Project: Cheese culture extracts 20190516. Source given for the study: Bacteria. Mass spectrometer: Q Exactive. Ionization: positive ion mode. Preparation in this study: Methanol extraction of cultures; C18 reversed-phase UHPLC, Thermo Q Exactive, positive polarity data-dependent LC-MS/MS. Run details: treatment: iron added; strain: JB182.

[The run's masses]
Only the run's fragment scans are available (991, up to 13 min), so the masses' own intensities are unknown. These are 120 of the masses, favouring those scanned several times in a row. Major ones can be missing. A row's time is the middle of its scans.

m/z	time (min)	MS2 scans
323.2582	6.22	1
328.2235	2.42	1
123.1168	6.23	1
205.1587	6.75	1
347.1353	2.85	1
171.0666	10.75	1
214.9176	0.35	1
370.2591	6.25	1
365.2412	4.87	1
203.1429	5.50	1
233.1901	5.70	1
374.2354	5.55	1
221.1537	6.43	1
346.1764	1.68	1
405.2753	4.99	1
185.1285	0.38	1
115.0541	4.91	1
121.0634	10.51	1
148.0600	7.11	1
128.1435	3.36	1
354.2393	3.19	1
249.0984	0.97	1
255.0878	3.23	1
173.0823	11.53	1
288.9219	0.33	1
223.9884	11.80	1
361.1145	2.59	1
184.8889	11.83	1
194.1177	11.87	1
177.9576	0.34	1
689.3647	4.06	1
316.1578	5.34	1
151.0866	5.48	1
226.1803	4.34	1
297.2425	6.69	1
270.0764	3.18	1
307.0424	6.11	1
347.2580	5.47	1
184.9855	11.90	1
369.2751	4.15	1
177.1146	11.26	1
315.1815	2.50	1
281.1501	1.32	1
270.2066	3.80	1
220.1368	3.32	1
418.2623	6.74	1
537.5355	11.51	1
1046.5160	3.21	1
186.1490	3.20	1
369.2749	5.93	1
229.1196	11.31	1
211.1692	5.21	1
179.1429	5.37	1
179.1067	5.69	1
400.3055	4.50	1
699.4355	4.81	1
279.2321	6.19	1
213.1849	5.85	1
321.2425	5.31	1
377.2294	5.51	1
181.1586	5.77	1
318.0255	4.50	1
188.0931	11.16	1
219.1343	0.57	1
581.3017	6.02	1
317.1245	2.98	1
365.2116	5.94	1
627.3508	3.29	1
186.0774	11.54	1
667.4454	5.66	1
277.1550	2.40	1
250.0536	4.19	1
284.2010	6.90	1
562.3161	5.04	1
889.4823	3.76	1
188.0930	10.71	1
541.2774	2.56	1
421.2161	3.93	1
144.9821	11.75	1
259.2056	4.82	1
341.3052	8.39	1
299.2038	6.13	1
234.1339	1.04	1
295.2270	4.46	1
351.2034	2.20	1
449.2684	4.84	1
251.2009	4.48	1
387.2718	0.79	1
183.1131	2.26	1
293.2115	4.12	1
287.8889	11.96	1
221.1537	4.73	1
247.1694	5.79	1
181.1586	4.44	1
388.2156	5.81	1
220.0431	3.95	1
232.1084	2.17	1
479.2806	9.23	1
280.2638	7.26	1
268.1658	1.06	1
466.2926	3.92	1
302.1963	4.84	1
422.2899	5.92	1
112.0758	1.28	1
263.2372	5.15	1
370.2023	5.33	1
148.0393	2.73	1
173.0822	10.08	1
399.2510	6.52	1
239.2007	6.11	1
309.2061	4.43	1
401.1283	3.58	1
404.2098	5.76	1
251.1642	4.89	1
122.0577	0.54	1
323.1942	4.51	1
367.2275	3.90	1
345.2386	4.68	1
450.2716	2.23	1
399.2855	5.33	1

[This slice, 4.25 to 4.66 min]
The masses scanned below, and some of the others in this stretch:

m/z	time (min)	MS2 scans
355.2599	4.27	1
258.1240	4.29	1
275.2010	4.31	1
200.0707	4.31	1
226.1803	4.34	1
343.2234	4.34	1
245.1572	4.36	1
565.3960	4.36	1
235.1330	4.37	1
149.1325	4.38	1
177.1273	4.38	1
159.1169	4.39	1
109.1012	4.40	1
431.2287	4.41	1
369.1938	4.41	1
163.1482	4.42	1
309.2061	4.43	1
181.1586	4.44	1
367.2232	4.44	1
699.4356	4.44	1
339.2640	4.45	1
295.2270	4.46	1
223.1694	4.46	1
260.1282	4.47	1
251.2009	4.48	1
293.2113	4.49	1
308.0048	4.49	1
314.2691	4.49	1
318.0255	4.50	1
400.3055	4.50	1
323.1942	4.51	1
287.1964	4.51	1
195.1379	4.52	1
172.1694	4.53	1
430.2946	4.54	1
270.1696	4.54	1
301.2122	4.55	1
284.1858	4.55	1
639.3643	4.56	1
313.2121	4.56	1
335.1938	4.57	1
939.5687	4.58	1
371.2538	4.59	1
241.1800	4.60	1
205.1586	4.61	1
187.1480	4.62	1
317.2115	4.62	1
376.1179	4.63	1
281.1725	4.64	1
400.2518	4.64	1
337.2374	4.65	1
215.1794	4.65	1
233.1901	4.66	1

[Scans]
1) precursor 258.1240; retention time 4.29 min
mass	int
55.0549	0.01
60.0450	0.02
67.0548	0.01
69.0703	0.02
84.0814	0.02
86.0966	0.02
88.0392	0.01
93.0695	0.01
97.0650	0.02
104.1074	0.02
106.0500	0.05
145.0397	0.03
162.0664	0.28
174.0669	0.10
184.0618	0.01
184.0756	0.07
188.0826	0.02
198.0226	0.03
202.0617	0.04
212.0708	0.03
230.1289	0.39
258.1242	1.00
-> Ion C14H16N3O2+, likely [M+H]+ of C14H15N3O2; structure open. Estimated probability 0.72. Likely class: Diazanaphthalenes.
Annotated peaks:
- 258.1242 C14H16N3O2+ (precursor)
- 230.1289 C13H16N3O+ (loss of CO)
- 212.0708 C13H10NO2+ (loss of CH6N2)
- 202.0617 C10H8N3O2+ (loss of C4H8)
- 188.0826 C10H10N3O+ (loss of C4H6O)
- 184.0756 C12H10NO+ (loss of C2H6N2O)
- 174.0669 C9H8N3O+ (loss of C5H8O)
- 162.0664 C8H8N3O+ (loss of C6H8O)
- 145.0397 C8H5N2O+
- 97.0650 C6H9O+
- 69.0703 C5H9+
- 60.0450 C2H6NO+

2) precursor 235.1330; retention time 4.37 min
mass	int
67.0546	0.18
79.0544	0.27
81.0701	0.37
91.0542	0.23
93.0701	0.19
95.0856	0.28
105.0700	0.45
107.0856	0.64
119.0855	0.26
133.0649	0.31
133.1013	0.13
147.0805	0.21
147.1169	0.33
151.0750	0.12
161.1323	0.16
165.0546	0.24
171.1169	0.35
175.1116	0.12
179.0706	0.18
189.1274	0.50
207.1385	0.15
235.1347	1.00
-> Neutral losses: CH2O2 to 189.1274, C4H8 to 179.0706, CH2O2 + H2O to 171.1169, C2H2O3 to 161.1323. Fragments with one fitting formula: 171.1169 C13H15+, 161.1323 C12H17+, 147.1169 C11H15+, 133.1013 C10H13+, 119.0855 C9H11+, 107.0856 C8H11+, 105.0700 C8H9+, 95.0856 C7H11+, 93.0701 C7H9+, 91.0542 C7H7+, 81.0701 C6H9+, 79.0544 C6H7+, 67.0546 C5H7+. Formula: undetermined. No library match.

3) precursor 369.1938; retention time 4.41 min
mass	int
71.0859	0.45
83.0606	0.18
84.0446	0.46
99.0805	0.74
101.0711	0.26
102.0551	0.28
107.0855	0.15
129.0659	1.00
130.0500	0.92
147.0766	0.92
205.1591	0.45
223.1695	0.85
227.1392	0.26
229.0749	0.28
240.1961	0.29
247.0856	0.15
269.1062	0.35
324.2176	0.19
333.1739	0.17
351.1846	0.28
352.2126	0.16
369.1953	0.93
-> Neutral losses: H2O to 351.1846, 2 H2O to 333.1739. Fragments with one fitting formula: 147.0766 C5H11N2O3+, 130.0500 C5H8NO3+, 129.0659 C5H9N2O2+, 107.0855 C8H11+, 102.0551 C4H8NO2+, 101.0711 C4H9N2O+, 99.0805 C6H11O+, 84.0446 C4H6NO+, 83.0606 C4H7N2+, 71.0859 C5H11+. Ranked ion formulas (unconfirmed): C19H30ClN2O3+, score 0.18. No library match.

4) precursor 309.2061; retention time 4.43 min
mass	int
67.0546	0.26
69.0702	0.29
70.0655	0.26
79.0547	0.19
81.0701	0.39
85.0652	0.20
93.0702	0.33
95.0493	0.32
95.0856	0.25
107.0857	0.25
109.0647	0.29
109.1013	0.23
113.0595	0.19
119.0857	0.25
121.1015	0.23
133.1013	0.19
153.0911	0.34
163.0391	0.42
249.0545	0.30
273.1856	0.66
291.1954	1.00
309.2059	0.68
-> Neutral losses: H2O to 291.1954, 2 H2O to 273.1856. Fragments with one fitting formula: 133.1013 C10H13+, 121.1015 C9H13+, 119.0857 C9H11+, 113.0595 C6H9O2+, 109.1013 C8H13+, 109.0647 C7H9O+, 107.0857 C8H11+, 95.0856 C7H11+, 95.0493 C6H7O+, 93.0702 C7H9+, 85.0652 C5H9O+, 81.0701 C6H9+, 79.0547 C6H7+, 70.0655 C4H8N+, 69.0702 C5H9+, 67.0546 C5H7+. Formula: undetermined. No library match.

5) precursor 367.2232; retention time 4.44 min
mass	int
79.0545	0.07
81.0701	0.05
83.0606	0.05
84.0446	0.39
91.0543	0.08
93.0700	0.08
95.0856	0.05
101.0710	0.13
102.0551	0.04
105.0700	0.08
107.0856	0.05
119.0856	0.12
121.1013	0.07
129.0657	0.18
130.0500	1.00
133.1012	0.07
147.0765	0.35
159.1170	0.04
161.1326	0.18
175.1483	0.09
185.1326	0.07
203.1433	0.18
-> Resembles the [M+H]+ spectrum of FA 11:2 amide of glutamine (m/z 311.1965); the precursor differs by +C3H4O. (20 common, 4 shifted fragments) That gives C19H30N2O5 ([M+H]+). The scaffold is a hypothesis.
Annotated peaks:
- 203.1433 C14H19O+
- 147.0765 C5H11N2O3+
- 133.1012 C10H13+
- 130.0500 C5H8NO3+
- 129.0657 C5H9N2O2+
- 121.1013 C9H13+
- 119.0856 C9H11+
- 107.0856 C8H11+
- 105.0700 C8H9+
- 102.0551 C4H8NO2+
- 101.0710 C4H9N2O+
- 95.0856 C7H11+
- 93.0700 C7H9+
- 91.0543 C7H7+
- 84.0446 C4H6NO+
- 83.0606 C4H7N2+
- 81.0701 C6H9+
- 79.0545 C6H7+

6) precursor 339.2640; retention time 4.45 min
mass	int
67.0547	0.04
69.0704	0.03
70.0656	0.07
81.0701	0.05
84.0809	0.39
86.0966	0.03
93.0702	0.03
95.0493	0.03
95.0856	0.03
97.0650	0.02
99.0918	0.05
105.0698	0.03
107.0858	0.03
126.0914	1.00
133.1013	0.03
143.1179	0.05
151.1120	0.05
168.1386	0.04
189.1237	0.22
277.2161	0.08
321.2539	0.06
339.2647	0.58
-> Best ion formula, uncertain: C19H35N2O3+. Estimated probability 0.82.
Structure candidates, most likely first:
- 2-acetamido-6-(undecanoylamino)hexanoic acid, CCCCCCCCCCC(=O)NCCCCC(NC(C)=O)C(=O)O as [M+H-H2O]+, p=16%
- CCCCCCC=CC=CCNCCCCC(NC(C)=O)C(=O)O as [M+H]+ (in silico), p=4%
- something else, p=80%
Annotated peaks:
- 339.2647 C19H35N2O3+ (precursor)
- 321.2539 C19H33N2O2+ (loss of H2O)
- 277.2161 C18H29O2+ (loss of CH6N2O)
- 189.1237 C8H17N2O3+
- 168.1386 C10H18NO+
- 151.1120 C10H15O+
- 143.1179 C7H15N2O+
- 126.0914 C7H12NO+
- 99.0918 C5H11N2+
- 84.0809 C5H10N+
- 81.0701 C6H9+
- 70.0656 C4H8N+

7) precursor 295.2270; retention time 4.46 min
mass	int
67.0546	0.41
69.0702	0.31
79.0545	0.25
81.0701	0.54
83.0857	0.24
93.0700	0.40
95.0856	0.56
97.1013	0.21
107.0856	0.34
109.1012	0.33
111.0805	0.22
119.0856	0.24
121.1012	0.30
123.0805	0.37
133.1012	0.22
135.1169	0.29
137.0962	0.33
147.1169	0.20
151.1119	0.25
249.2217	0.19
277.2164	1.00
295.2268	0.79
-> Composition C18H31O3+; not identified further. Estimated probability 1.00.
Annotated peaks:
- 295.2268 C18H31O3+ (precursor)
- 277.2164 C18H29O2+ (loss of H2O)
- 249.2217 C17H29O+ (loss of CH2O2)
- 151.1119 C10H15O+
- 147.1169 C11H15+
- 137.0962 C9H13O+
- 135.1169 C10H15+
- 133.1012 C10H13+
- 123.0805 C8H11O+
- 121.1012 C9H13+
- 119.0856 C9H11+
- 111.0805 C7H11O+
- 109.1012 C8H13+
- 107.0856 C8H11+
- 97.1013 C7H13+
- 95.0856 C7H11+
- 93.0700 C7H9+
- 83.0857 C6H11+
- 81.0701 C6H9+
- 79.0545 C6H7+
- 69.0702 C5H9+
- 67.0546 C5H7+

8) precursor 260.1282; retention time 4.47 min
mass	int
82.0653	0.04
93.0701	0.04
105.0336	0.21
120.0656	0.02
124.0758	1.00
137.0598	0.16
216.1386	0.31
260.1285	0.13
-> Composition C15H18NO3+; not identified further. Estimated probability 0.99.
Annotated peaks:
- 260.1285 C15H18NO3+ (precursor)
- 216.1386 C14H18NO+ (loss of CO2)
- 137.0598 C8H9O2+
- 124.0758 C7H10NO+
- 105.0336 C7H5O+

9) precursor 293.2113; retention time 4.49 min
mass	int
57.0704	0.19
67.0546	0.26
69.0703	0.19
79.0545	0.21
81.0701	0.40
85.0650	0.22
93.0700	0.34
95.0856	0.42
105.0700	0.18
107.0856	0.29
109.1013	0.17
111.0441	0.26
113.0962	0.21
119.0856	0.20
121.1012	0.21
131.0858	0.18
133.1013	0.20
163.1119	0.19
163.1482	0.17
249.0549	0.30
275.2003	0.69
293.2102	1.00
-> Composition C18H29O3+; not identified further. Estimated probability 0.99.
Annotated peaks:
- 293.2102 C18H29O3+ (precursor)
- 275.2003 C18H27O2+ (loss of H2O)
- 163.1482 C12H19+
- 163.1119 C11H15O+
- 133.1013 C10H13+
- 131.0858 C10H11+
- 121.1012 C9H13+
- 119.0856 C9H11+
- 113.0962 C7H13O+
- 111.0441 C6H7O2+
- 109.1013 C8H13+
- 107.0856 C8H11+
- 105.0700 C8H9+
- 95.0856 C7H11+
- 93.0700 C7H9+
- 85.0650 C5H9O+
- 81.0701 C6H9+
- 79.0545 C6H7+
- 69.0703 C5H9+
- 67.0546 C5H7+
- 57.0704 C4H9+

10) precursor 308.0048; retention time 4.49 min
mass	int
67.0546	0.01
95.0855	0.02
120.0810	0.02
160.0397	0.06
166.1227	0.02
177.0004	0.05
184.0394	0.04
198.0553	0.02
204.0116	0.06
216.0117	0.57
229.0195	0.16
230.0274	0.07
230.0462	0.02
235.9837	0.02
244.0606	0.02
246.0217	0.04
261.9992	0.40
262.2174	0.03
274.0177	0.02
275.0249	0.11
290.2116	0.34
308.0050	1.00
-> Ion C13H10NO4S2+, likely [M+H]+ of C13H9NO4S2; structure open. Estimated probability 0.93.
Annotated peaks:
- 308.0050 C13H10NO4S2+ (precursor)
- 275.0249 C13H9NO4S+•
- 261.9992 C12H8NO2S2+ (loss of CH2O2)
- 246.0217 C12H8NO3S+ (loss of CH2OS)
- 230.0274 C12H8NO2S+ (loss of CH2O2S)
- 229.0195 C12H7NO2S+•
- 216.0117 C11H6NO2S+ (loss of C2H4O2S)
- 204.0116 C10H6NO2S+
- 184.0394 C11H6NO2+
- 177.0004 C9H5O2S+
- 160.0397 C9H6NO2+

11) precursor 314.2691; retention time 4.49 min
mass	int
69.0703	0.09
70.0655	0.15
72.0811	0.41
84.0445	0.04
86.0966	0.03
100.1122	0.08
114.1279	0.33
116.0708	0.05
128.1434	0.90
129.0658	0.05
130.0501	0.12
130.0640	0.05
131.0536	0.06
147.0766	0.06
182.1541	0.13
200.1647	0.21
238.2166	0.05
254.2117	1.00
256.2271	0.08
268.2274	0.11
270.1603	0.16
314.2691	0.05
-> Composition C18H36NO3+; not identified further. Estimated probability 0.97.
Annotated peaks:
- 314.2691 C18H36NO3+ (precursor)
- 268.2274 C16H30NO2+ (loss of C2H6O)
- 256.2271 C15H30NO2+ (loss of C3H6O)
- 254.2117 C15H28NO2+ (loss of C3H8O)
- 238.2166 C15H28NO+ (loss of C3H8O2)
- 200.1647 C11H22NO2+
- 182.1541 C11H20NO+
- 130.0501 C5H8NO3+
- 128.1434 C8H18N+
- 116.0708 C5H10NO2+
- 114.1279 C7H16N+
- 100.1122 C6H14N+
- 84.0445 C4H6NO+
- 72.0811 C4H10N+
- 70.0655 C4H8N+
- 69.0703 C5H9+

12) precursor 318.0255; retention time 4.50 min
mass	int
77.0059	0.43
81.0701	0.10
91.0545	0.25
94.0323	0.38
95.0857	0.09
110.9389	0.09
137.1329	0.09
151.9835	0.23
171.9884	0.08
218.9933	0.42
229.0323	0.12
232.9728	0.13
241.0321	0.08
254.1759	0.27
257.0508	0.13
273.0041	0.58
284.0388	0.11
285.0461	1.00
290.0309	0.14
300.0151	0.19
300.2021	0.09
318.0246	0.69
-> Best ion formula, uncertain: C15H12NO3S2+. Estimated probability 0.53.
Annotated peaks:
- 318.0246 C15H12NO3S2+ (precursor)
- 300.0151 C15H10NO2S2+ (loss of H2O)
- 290.0309 C14H12NO2S2+ (loss of CO)
- 285.0461 C15H11NO3S+•
- 284.0388 C15H10NO3S+ (loss of H2S)
- 273.0041 C14H9O2S2+ (loss of CH3NO)
- 257.0508 C14H11NO2S+•
- 241.0321 C14H9O2S+ (loss of CH3NOS)
- 229.0323 C13H9O2S+ (loss of C2H3NOS)
- 218.9933 C11H7OS2+ (loss of C4H5NO2)
- 171.9884 C6H6NOS2+
- 151.9835 C3H6NO2S2+
- 91.0545 C7H7+
- 77.0059 C2H5OS+

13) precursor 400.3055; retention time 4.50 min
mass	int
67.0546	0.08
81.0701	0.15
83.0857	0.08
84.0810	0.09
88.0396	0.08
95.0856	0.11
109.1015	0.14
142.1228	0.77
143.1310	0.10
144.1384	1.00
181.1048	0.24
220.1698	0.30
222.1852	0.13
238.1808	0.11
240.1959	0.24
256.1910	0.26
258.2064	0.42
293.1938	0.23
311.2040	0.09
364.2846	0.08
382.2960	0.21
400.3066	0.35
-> Best formula C22H41NO5 as [M+H]+; not identified further.
Annotated peaks:
- 400.3066 C22H42NO5+ (precursor)
- 382.2960 C22H40NO4+ (loss of H2O)
- 364.2846 C22H38NO3+ (loss of 2 H2O)
- 258.2064 C14H28NO3+
- 256.1910 C14H26NO3+
- 240.1959 C14H26NO2+
- 238.1808 C14H24NO2+
- 222.1852 C14H24NO+
- 144.1384 C8H18NO+
- 142.1228 C8H16NO+
- 109.1015 C8H13+
- 95.0856 C7H11+
- 88.0396 C3H6NO2+
- 84.0810 C5H10N+
- 83.0857 C6H11+
- 81.0701 C6H9+
- 67.0546 C5H7+

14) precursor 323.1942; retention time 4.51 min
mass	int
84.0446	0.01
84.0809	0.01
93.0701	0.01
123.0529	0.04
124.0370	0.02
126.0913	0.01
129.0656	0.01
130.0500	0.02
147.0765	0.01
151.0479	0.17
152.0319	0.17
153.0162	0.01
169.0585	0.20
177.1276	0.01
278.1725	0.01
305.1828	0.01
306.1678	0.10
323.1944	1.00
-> Ion C15H28N2NaO4+, likely [M+Na]+ of C15H28N2O4; structure open. Estimated probability 1.00.
Annotated peaks:
- 323.1944 C15H28N2NaO4+ (precursor)
- 306.1678 C15H25NNaO4+ (loss of NH3)
- 278.1725 C14H25NNaO3+ (loss of CH3NO)
- 169.0585 C5H10N2NaO3+
- 152.0319 C5H7NNaO3+
- 151.0479 C5H8N2NaO2+
- 130.0500 C5H8NO3+
- 126.0913 C7H12NO+
- 124.0370 C4H7NNaO2+
- 123.0529 C4H8N2NaO+

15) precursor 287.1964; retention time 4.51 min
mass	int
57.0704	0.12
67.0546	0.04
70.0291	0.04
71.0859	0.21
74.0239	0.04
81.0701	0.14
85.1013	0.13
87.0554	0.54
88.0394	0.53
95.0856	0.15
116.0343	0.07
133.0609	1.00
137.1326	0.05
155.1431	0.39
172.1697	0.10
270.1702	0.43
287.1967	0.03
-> Ion C14H27N2O4+, likely [M+H]+ of C14H26N2O4; structure open. Estimated probability 0.99. Likely class: Carboxylic acids and derivatives.
Structure candidates for C14H26N2O4 [M+H]+, most likely first:
- Asn-C10:0, CCCCCCCCCC(=O)NC(CC(N)=O)C(=O)O (in silico), p=11%
- 2-amino-4-(decanoylamino)-4-oxobutanoic acid, CCCCCCCCCC(=O)NC(=O)CC(N)C(=O)O, p=3%
- something else, p=86%
Annotated peaks:
- 287.1967 C14H27N2O4+ (precursor)
- 270.1702 C14H24NO4+ (loss of NH3)
- 172.1697 C10H22NO+
- 155.1431 C10H19O+
- 137.1326 C10H17+
- 133.0609 C4H9N2O3+
- 116.0343 C4H6NO3+
- 95.0856 C7H11+
- 88.0394 C3H6NO2+
- 87.0554 C3H7N2O+
- 85.1013 C6H13+
- 81.0701 C6H9+
- 74.0239 C2H4NO2+
- 71.0859 C5H11+
- 70.0291 C3H4NO+
- 57.0704 C4H9+

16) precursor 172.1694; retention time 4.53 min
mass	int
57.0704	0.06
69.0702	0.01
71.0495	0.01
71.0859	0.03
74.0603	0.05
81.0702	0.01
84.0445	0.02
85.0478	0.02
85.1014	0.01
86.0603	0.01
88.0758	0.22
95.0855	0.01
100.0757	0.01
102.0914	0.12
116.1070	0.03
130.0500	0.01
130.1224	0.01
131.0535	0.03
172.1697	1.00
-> Composition C10H22NO+; not identified further. Estimated probability 1.00. Likely class: Fatty Acyls.
Annotated peaks:
- 172.1697 C10H22NO+ (precursor)
- 116.1070 C6H14NO+ (loss of C4H8)
- 102.0914 C5H12NO+ (loss of C5H10)
- 95.0855 C7H11+
- 88.0758 C4H10NO+ (loss of C6H12)
- 85.1014 C6H13+ (loss of C4H9NO)
- 74.0603 C3H8NO+ (loss of C7H14)
- 71.0859 C5H11+
- 69.0702 C5H9+
- 57.0704 C4H9+

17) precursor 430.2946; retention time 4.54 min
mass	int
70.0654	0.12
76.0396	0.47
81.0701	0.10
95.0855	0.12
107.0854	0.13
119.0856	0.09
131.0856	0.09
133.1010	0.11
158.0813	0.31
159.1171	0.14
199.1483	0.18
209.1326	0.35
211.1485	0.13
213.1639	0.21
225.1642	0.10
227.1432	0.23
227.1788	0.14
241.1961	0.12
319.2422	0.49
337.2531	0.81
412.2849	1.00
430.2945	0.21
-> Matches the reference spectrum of glycocholic acid. Formula C26H43NO6, ion [M+H-2H2O]+, structure CC(CCC(=O)NCC(=O)O)C1CCC2C3C(O)CC4CC(O)CCC4(C)C3CC(O)C12C. Class: Steroids and steroid derivatives.
Annotated peaks:
- 430.2945 C26H40NO4+ (precursor)
- 412.2849 C26H38NO3+ (loss of H2O)
- 337.2531 C24H33O+ (loss of C2H7NO3)
- 319.2422 C24H31+
- 241.1961 C18H25+
- 227.1788 C17H23+
- 227.1432 C16H19O+
- 225.1642 C17H21+
- 213.1639 C16H21+
- 211.1485 C16H19+
- 209.1326 C16H17+
- 199.1483 C15H19+
- 159.1171 C12H15+
- 158.0813 C7H12NO3+
- 133.1010 C10H13+
- 131.0856 C10H11+
- 119.0856 C9H11+
- 107.0854 C8H11+
- 95.0855 C7H11+
- 81.0701 C6H9+
- 76.0396 C2H6NO2+

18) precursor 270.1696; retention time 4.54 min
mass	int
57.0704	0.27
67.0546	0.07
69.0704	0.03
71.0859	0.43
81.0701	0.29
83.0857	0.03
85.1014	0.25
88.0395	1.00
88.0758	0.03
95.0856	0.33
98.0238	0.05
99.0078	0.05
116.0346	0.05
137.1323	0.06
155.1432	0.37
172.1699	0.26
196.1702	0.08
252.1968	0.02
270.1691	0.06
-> Elutes with scan 15, and together they fit one molecule, C14H26N2O4, as [M+H]+ there and [M+H-NH3]+ here. The ion is then C14H24NO4+.
Annotated peaks:
- 270.1691 C14H24NO4+ (precursor)
- 196.1702 C12H22NO+ (loss of C2H2O3)
- 172.1699 C10H22NO+ (loss of C4H2O3)
- 155.1432 C10H19O+
- 137.1323 C10H17+
- 116.0346 C4H6NO3+
- 99.0078 C4H3O3+
- 98.0238 C4H4NO2+
- 95.0856 C7H11+
- 88.0395 C3H6NO2+
- 85.1014 C6H13+
- 81.0701 C6H9+
- 71.0859 C5H11+
- 67.0546 C5H7+
- 57.0704 C4H9+

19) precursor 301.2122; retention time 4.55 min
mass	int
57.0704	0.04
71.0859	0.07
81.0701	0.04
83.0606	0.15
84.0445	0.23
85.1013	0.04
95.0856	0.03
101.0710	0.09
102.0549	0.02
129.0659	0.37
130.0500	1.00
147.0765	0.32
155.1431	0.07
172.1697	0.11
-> Comes out with scan 14, and together they fit one molecule, C15H28N2O4, as [M+Na]+ there and [M+H]+ here. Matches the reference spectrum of Gln-C10:0. Formula C15H28N2O4, ion [M+H]+, structure CCCCCCCCCC(=O)NC(CCC(N)=O)C(=O)O.
Annotated peaks:
- 172.1697 C10H22NO+
- 155.1431 C10H19O+
- 147.0765 C5H11N2O3+
- 130.0500 C5H8NO3+
- 129.0659 C5H9N2O2+
- 102.0549 C4H8NO2+
- 101.0710 C4H9N2O+
- 95.0856 C7H11+
- 85.1013 C6H13+
- 84.0445 C4H6NO+
- 83.0606 C4H7N2+
- 81.0701 C6H9+
- 71.0859 C5H11+
- 57.0704 C4H9+

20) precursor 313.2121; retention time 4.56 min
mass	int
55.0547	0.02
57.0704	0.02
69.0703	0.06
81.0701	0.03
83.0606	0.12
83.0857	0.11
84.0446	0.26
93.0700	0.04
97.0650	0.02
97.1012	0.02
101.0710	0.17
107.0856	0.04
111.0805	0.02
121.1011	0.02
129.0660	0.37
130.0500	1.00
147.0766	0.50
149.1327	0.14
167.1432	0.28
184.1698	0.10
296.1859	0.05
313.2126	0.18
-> Composition C16H29N2O4+; not identified further. Estimated probability 1.00.
Annotated peaks:
- 313.2126 C16H29N2O4+ (precursor)
- 296.1859 C16H26NO4+ (loss of NH3)
- 184.1698 C11H22NO+
- 167.1432 C11H19O+
- 149.1327 C11H17+
- 147.0766 C5H11N2O3+
- 130.0500 C5H8NO3+
- 129.0660 C5H9N2O2+
- 107.0856 C8H11+
- 101.0710 C4H9N2O+
- 93.0700 C7H9+
- 84.0446 C4H6NO+
- 83.0857 C6H11+
- 83.0606 C4H7N2+
- 69.0703 C5H9+

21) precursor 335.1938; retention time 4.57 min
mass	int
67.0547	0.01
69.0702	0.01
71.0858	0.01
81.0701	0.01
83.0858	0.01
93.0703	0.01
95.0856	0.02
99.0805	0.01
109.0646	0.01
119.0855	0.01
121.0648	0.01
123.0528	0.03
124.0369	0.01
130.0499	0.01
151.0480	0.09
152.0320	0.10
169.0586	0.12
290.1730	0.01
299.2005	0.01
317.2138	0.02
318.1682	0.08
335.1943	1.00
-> Composition C16H28N2NaO4+; not identified further. This ion alone may not settle the call. Estimated probability 0.98.
Annotated peaks:
- 335.1943 C16H28N2NaO4+ (precursor)
- 318.1682 C16H25NNaO4+ (loss of NH3)
- 290.1730 C15H25NNaO3+ (loss of CH3NO)
- 169.0586 C5H10N2NaO3+
- 152.0320 C5H7NNaO3+
- 151.0480 C5H8N2NaO2+
- 130.0499 C5H8NO3+
- 124.0369 C4H7NNaO2+
- 123.0528 C4H8N2NaO+
- 121.0648 C8H9O+
- 119.0855 C9H11+
- 109.0646 C7H9O+
- 99.0805 C6H11O+
- 95.0856 C7H11+
- 93.0703 C7H9+
- 83.0858 C6H11+
- 81.0701 C6H9+
- 71.0858 C5H11+
- 69.0702 C5H9+
- 67.0547 C5H7+

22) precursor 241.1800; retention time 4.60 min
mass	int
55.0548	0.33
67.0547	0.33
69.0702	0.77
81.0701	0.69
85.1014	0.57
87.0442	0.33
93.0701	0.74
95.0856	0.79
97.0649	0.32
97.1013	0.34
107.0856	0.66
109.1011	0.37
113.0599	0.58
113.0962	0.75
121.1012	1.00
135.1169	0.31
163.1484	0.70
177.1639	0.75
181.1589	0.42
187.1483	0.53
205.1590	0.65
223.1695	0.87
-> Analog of 2-(7-hydroxy-6-methyloctyl)-2H-furan-5-one (CC(O)C(C)CCCCCC1C=CC(=O)O1); mass difference +14.0157, +CH2. (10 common, 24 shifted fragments) That gives C14H24O3 ([M+H]+). Treat the relationship as a lead only.
Annotated peaks:
- 223.1695 C14H23O2+ (loss of H2O)
- 205.1590 C14H21O+ (loss of 2 H2O)
- 187.1483 C14H19+ (loss of 3 H2O)
- 177.1639 C13H21+ (loss of CH2O2 + H2O)
- 163.1484 C12H19+ (loss of C2H6O3)
- 135.1169 C10H15+
- 121.1012 C9H13+
- 109.1011 C8H13+
- 107.0856 C8H11+
- 97.1013 C7H13+
- 95.0856 C7H11+
- 93.0701 C7H9+
- 81.0701 C6H9+
- 69.0702 C5H9+
- 67.0547 C5H7+
- 55.0548 C4H7+

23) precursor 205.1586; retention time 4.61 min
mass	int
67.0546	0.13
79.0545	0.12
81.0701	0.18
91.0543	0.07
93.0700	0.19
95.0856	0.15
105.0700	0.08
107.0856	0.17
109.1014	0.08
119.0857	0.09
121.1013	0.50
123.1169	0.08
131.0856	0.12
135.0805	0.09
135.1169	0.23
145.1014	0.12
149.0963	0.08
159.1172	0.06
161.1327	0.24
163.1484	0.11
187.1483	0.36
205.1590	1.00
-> Comes out with scan 22, and the two masses fit one molecule, C14H24O3, as [M+H]+ there and [M+H-2H2O]+ here. So this ion is probably C14H21O+.
Annotated peaks:
- 205.1590 C14H21O+ (precursor)
- 187.1483 C14H19+ (loss of H2O)
- 163.1484 C12H19+ (loss of C2H2O)
- 161.1327 C12H17+ (loss of C2H4O)
- 159.1172 C12H15+ (loss of C2H6O)
- 149.0963 C10H13O+ (loss of C4H8)
- 145.1014 C11H13+ (loss of C3H8O)
- 135.1169 C10H15+ (loss of C4H6O)
- 135.0805 C9H11O+ (loss of C5H10)
- 131.0856 C10H11+ (loss of C4H10O)
- 123.1169 C9H15+ (loss of C5H6O)
- 121.1013 C9H13+ (loss of C5H8O)
- 119.0857 C9H11+ (loss of C5H10O)
- 109.1014 C8H13+ (loss of C6H8O)
- 107.0856 C8H11+ (loss of C6H10O)
- 105.0700 C8H9+
- 95.0856 C7H11+
- 93.0700 C7H9+
- 91.0543 C7H7+
- 81.0701 C6H9+
- 79.0545 C6H7+
- 67.0546 C5H7+

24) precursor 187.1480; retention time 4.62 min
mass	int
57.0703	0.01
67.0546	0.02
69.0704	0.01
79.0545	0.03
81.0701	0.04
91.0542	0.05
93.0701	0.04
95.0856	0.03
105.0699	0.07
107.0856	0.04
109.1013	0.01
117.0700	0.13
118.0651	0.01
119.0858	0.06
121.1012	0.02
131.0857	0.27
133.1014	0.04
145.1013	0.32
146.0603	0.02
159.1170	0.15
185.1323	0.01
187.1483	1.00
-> Composition C14H19+; not identified further. Estimated probability 0.99.
Annotated peaks:
- 187.1483 C14H19+ (precursor)
- 159.1170 C12H15+ (loss of C2H4)
- 145.1013 C11H13+ (loss of C3H6)
- 133.1014 C10H13+ (loss of C4H6)
- 131.0857 C10H11+ (loss of C4H8)
- 121.1012 C9H13+ (loss of C5H6)
- 119.0858 C9H11+ (loss of C5H8)
- 117.0700 C9H9+ (loss of C5H10)
- 109.1013 C8H13+ (loss of C6H6)
- 107.0856 C8H11+ (loss of C6H8)
- 105.0699 C8H9+ (loss of C6H10)
- 95.0856 C7H11+ (loss of C7H8)
- 93.0701 C7H9+ (loss of C7H10)
- 91.0542 C7H7+ (loss of C7H12)
- 81.0701 C6H9+
- 79.0545 C6H7+
- 67.0546 C5H7+

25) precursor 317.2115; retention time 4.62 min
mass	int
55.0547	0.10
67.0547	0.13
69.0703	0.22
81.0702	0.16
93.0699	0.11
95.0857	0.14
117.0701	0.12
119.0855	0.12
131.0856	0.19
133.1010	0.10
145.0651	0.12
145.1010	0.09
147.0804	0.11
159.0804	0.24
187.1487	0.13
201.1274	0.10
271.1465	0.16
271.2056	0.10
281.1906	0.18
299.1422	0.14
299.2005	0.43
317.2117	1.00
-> Composition C20H29O3+; not identified further. Estimated probability 1.00.
Annotated peaks:
- 317.2117 C20H29O3+ (precursor)
- 299.2005 C20H27O2+ (loss of H2O)
- 281.1906 C20H25O+ (loss of 2 H2O)
- 271.2056 C19H27O+ (loss of CH2O2)
- 201.1274 C14H17O+
- 187.1487 C14H19+
- 159.0804 C11H11O+
- 147.0804 C10H11O+
- 145.1010 C11H13+
- 145.0651 C10H9O+
- 133.1010 C10H13+
- 131.0856 C10H11+
- 119.0855 C9H11+
- 117.0701 C9H9+
- 95.0857 C7H11+
- 93.0699 C7H9+
- 81.0702 C6H9+
- 69.0703 C5H9+
- 67.0547 C5H7+
- 55.0547 C4H7+

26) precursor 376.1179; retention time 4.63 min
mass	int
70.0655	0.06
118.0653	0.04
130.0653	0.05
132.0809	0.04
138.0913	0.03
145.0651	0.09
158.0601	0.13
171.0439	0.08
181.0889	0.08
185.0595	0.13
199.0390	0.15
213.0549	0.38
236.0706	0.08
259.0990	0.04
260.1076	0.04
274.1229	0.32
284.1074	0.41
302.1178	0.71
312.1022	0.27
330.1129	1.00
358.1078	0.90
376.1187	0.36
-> Composition C22H18NO5+; not identified further. Estimated probability 0.99.
Annotated peaks:
- 376.1187 C22H18NO5+ (precursor)
- 358.1078 C22H16NO4+ (loss of H2O)
- 330.1129 C21H16NO3+ (loss of CH2O2)
- 312.1022 C21H14NO2+ (loss of CH2O2 + H2O)
- 302.1178 C20H16NO2+ (loss of C2H2O3)
- 284.1074 C20H14NO+ (loss of C2H4O4)
- 274.1229 C19H16NO+
- 236.0706 C15H10NO2+
- 213.0549 C13H9O3+
- 199.0390 C12H7O3+
- 185.0595 C12H9O2+
- 171.0439 C11H7O2+
- 158.0601 C10H8NO+
- 145.0651 C10H9O+
- 130.0653 C9H8N+
- 118.0653 C8H8N+
- 70.0655 C4H8N+

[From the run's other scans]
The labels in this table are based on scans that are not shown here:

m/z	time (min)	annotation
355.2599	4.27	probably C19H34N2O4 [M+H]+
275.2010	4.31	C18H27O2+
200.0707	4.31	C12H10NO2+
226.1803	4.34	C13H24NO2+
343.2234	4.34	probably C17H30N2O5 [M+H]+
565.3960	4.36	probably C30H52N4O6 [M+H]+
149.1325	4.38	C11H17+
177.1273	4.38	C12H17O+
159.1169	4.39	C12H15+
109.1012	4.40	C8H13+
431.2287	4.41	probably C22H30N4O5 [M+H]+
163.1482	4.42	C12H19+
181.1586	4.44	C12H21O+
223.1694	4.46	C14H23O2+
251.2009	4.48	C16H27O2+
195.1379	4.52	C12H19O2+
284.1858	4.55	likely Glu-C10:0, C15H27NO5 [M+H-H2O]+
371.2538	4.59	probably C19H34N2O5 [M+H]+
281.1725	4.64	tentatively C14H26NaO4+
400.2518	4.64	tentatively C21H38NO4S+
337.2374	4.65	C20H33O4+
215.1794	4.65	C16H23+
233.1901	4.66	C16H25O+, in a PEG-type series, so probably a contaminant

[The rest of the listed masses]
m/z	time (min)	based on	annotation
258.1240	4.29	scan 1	probably C14H15N3O2 [M+H]+
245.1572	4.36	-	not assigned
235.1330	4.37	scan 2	not assigned
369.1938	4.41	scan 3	not assigned
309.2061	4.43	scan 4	not assigned
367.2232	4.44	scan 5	probably C19H30N2O5 [M+H]+
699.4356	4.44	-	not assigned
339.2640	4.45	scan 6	tentatively C19H35N2O3+
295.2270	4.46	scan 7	C18H31O3+
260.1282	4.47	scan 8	C15H18NO3+
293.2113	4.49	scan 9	C18H29O3+
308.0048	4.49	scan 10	probably C13H9NO4S2 [M+H]+
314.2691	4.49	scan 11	C18H36NO3+
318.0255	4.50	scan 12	tentatively C15H12NO3S2+
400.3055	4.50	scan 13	probably C22H41NO5 [M+H]+
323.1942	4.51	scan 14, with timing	probably [M+Na]+ of the molecule that gives 301.2122 (putatively Gln-C10:0)
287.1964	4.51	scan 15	probably C14H26N2O4 [M+H]+
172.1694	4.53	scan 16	C10H22NO+
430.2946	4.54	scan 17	putatively glycocholic acid, C26H43NO6 [M+H-2H2O]+
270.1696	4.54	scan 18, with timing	probably [M+H-NH3]+ of the molecule that gives 287.1964 (C14H26N2O4)
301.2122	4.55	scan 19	putatively Gln-C10:0, C15H28N2O4 [M+H]+
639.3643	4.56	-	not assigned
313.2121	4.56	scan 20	C16H29N2O4+
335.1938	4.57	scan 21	probably C16H28N2NaO4+
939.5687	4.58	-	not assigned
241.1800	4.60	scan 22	probably C14H24O3 [M+H]+
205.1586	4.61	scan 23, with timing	probably [M+H-2H2O]+ of the molecule that gives 241.1800 (C14H24O3)
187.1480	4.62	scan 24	C14H19+
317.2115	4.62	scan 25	C20H29O3+
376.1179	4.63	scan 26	C22H18NO5+

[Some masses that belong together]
- At 4.51 min, 2 masses probably come from one molecule, C14H26N2O4: 287.1964 [M+H]+ and 270.1696 [M+H-NH3]+.
- At 4.55 min, 2 masses probably come from one molecule, putatively Gln-C10:0 (C15H28N2O4): 301.2122 [M+H]+ and 323.1942 [M+Na]+.
- At 4.60 min, 2 masses probably come from one molecule, C14H24O3: 241.1800 [M+H]+ and 205.1586 [M+H-2H2O]+.